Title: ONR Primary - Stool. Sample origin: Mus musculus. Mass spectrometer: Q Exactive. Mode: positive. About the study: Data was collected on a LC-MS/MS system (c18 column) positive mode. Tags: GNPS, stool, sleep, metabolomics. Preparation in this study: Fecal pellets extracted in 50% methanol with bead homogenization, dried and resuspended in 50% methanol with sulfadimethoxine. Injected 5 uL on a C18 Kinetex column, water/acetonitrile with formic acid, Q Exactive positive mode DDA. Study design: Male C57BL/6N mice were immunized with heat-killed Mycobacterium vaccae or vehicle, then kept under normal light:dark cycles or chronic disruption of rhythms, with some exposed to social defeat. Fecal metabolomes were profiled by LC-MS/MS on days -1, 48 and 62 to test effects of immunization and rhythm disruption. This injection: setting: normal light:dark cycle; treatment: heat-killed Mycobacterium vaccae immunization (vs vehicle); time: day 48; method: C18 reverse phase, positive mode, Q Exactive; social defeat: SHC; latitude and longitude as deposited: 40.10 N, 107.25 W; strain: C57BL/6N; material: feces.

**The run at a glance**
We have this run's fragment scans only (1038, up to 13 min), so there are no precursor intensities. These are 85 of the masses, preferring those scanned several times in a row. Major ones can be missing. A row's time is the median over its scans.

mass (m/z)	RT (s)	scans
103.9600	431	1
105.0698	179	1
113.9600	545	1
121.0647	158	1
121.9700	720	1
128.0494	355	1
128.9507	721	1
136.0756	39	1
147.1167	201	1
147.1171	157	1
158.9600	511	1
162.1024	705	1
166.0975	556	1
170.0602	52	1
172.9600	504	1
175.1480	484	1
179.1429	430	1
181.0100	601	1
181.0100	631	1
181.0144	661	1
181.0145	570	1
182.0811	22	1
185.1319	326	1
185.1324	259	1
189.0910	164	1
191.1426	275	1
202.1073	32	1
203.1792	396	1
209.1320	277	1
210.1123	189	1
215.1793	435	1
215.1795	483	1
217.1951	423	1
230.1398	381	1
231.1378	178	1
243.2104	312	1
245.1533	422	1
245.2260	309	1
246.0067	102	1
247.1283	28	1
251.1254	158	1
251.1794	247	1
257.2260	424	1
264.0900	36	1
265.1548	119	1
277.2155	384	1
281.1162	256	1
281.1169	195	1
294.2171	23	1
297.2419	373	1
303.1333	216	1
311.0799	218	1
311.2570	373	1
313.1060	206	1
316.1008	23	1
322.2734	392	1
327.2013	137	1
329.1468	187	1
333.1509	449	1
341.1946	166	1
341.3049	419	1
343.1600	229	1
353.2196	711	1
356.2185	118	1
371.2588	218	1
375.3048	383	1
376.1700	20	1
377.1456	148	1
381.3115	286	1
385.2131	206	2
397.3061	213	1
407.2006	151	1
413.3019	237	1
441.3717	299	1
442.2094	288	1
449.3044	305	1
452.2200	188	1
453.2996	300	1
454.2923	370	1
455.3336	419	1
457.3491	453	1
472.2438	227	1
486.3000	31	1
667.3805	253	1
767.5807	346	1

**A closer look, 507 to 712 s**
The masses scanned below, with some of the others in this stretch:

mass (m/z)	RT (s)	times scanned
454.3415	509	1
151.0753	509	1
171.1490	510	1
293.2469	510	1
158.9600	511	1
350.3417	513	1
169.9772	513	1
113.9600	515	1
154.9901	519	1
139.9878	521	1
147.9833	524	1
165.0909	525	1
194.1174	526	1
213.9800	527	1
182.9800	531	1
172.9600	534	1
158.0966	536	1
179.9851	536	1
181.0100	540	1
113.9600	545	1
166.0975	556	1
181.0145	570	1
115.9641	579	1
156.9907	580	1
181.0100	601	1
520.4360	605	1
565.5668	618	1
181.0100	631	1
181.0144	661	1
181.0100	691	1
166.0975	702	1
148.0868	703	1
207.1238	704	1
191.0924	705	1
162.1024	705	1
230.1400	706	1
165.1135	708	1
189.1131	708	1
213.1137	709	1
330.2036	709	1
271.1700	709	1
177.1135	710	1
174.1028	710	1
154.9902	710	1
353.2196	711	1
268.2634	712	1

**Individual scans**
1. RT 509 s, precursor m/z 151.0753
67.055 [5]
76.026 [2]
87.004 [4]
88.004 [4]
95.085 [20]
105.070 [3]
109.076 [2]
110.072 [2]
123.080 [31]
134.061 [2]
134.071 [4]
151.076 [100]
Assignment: Composition C9H11O2+; not identified further.
Assigned peaks:
- 67.055 C5H7+ (C4H4O2 lost)
- 95.085 C7H11+ (C2O2 lost)
- 105.070 C8H9+ (CH2O2 lost)
- 123.080 C8H11O+ (CO lost)
- 151.076 precursor

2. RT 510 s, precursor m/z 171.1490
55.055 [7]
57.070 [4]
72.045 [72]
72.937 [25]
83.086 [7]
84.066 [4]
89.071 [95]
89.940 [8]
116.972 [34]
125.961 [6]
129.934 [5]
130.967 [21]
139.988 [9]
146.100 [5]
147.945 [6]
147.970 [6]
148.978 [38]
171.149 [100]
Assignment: Tentatively 3-Cyclohexyl-1,1-dimethylurea, CN(C)C(=O)NC1CCCCC1 (C9H18N2O, [M+H]+).
Ranked candidates for C9H18N2O [M+H]+:
- 58% 3-Cyclohexyl-1,1-dimethylurea, CN(C)C(=O)NC1CCCCC1
- 42% something else
Assigned peaks:
- 55.055 C4H7+
- 57.070 C4H9+
- 72.045 C3H6NO+ (C6H13N lost)
- 83.086 C6H11+ (C3H8N2O lost)
- 89.071 C3H9N2O+ (C6H10 lost)
- 171.149 precursor

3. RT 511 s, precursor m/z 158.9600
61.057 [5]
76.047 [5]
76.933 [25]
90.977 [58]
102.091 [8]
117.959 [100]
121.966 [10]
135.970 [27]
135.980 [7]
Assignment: Reads as inorganic or metal-containing ion.

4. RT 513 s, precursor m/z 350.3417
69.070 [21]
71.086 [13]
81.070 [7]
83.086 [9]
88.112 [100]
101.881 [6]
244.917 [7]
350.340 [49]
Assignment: Likely amylamine-C18:2, CCCCCC=CCC=CCCCCCCCC(=O)NCCCCC or a close isomer (C23H43NO, [M+H]+).
Ranked candidates for C23H43NO [M+H]+:
- 35% amylamine-C18:2, CCCCCC=CCC=CCCCCCCCC(=O)NCCCCC
- 65% something else
Assigned peaks:
- 69.070 C5H9+
- 71.086 C5H11+
- 81.070 C6H9+
- 83.086 C6H11+
- 88.112 C5H14N+
- 350.340 precursor

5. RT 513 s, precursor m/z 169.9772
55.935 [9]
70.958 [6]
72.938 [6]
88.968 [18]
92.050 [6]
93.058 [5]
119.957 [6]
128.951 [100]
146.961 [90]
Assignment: Reads as inorganic or metal-containing ion.

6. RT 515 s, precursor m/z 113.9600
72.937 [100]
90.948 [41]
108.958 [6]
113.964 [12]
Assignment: Reads as inorganic or metal-containing ion.

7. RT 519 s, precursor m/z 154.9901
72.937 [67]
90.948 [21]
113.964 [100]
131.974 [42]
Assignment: Reads as inorganic or metal-containing ion.

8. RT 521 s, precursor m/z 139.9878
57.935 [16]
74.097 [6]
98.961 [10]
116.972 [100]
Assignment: Reads as inorganic or metal-containing ion. This scan alone may not settle the call.

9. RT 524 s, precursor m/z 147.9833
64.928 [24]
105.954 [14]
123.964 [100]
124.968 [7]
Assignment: Reads as inorganic or metal-containing ion.

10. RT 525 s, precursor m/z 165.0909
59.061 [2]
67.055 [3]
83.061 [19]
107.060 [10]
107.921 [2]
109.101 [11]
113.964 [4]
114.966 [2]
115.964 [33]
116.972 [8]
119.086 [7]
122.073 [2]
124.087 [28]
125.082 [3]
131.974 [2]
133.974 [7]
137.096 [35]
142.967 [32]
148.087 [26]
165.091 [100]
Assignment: Tentatively Duroquinone, CC1=C(C)C(=O)C(C)=C(C)C1=O (C10H12O2, [M+H]+).

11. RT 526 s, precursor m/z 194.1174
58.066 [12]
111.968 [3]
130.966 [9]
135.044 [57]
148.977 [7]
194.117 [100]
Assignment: Tentatively (4-carboxyphenyl)methyl-trimethylazanium, C[N+](C)(C)Cc1ccc(C(=O)O)cc1 (C11H16NO2, [M]+).
Ranked candidates for C11H16NO2 [M]+:
- 56% (4-carboxyphenyl)methyl-trimethylazanium, C[N+](C)(C)Cc1ccc(C(=O)O)cc1
- 6% (3-carboxyphenyl)methyl-trimethylazanium, C[N+](C)(C)Cc1cccc(C(=O)O)c1
- 38% something else
Assigned peaks:
- 58.066 C3H8N+
- 135.044 C8H7O2+ (C3H9N lost)
- 194.117 precursor

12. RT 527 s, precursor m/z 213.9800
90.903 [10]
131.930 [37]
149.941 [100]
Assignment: Reads as inorganic or metal-containing ion.

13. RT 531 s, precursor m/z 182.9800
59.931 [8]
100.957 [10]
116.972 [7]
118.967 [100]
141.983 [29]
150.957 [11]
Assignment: Reads as inorganic or metal-containing ion.

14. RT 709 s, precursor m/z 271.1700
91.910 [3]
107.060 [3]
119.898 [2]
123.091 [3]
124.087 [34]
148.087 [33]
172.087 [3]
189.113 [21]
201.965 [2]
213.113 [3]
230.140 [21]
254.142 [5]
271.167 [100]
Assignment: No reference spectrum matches. Tentative formulas, best first: C11H23N6S+ 0.09. Fragments with one fitting formula: 124.087 C6H10N3+, 123.091 C7H11N2+, 107.060 C6H7N2+.

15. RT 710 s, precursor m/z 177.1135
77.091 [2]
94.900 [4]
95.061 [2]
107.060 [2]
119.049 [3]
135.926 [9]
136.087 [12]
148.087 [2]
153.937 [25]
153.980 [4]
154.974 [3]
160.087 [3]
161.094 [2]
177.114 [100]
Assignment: Composition C9H13N4+; not identified further. This scan alone may not settle the call.

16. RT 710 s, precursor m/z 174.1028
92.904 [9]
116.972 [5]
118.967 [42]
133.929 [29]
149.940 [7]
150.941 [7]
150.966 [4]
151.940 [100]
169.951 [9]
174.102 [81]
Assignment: Tentative composition C10H12N3+. This scan alone may not settle the call. Much of the strong signal is not assigned to this ion.

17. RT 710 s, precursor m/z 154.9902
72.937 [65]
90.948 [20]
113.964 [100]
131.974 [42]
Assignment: Reads as inorganic or metal-containing ion.

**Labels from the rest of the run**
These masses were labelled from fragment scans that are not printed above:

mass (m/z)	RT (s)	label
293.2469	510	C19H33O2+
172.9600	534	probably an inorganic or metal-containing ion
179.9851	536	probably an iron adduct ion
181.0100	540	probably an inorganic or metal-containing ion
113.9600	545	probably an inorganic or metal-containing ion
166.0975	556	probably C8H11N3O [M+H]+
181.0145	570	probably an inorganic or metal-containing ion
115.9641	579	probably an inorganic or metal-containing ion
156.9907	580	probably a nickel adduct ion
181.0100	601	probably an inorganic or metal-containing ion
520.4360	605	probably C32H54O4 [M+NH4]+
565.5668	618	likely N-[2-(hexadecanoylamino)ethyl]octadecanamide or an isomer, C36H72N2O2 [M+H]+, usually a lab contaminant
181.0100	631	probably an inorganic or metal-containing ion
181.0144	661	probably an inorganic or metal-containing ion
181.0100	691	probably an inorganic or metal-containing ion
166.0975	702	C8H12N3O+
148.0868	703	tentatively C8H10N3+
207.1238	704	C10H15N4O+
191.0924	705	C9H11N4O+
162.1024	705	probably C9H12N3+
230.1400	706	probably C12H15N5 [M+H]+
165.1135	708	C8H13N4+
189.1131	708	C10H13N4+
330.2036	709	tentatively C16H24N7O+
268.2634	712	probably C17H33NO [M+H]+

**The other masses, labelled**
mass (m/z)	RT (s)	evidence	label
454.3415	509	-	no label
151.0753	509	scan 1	C9H11O2+
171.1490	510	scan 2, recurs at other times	tentatively 3-Cyclohexyl-1,1-dimethylurea, C9H18N2O [M+H]+ (perhaps background, or a peak's tail)
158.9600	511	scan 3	probably an inorganic or metal-containing ion
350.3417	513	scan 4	likely amylamine-C18:2 or an isomer, C23H43NO [M+H]+
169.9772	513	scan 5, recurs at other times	probably an inorganic or metal-containing ion (perhaps background, or a peak's tail)
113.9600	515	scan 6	probably an inorganic or metal-containing ion
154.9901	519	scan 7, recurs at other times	probably an inorganic or metal-containing ion (perhaps background, or a peak's tail)
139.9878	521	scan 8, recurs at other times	probably an inorganic or metal-containing ion (perhaps background, or a peak's tail)
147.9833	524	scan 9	probably an inorganic or metal-containing ion
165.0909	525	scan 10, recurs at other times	tentatively Duroquinone, C10H12O2 [M+H]+ (perhaps background, or a peak's tail)
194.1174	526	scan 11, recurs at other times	tentatively (4-carboxyphenyl)methyl-trimethylazanium, C11H16NO2 [M]+, usually a lab contaminant (perhaps background, or a peak's tail)
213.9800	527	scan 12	probably an inorganic or metal-containing ion
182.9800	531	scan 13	probably an inorganic or metal-containing ion
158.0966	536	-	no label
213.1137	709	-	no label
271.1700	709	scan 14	no label
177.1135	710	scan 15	probably C9H13N4+
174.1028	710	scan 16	tentatively C10H12N3+ (the spectrum may be mixed)
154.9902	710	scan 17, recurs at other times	probably an inorganic or metal-containing ion (perhaps background, or a peak's tail)
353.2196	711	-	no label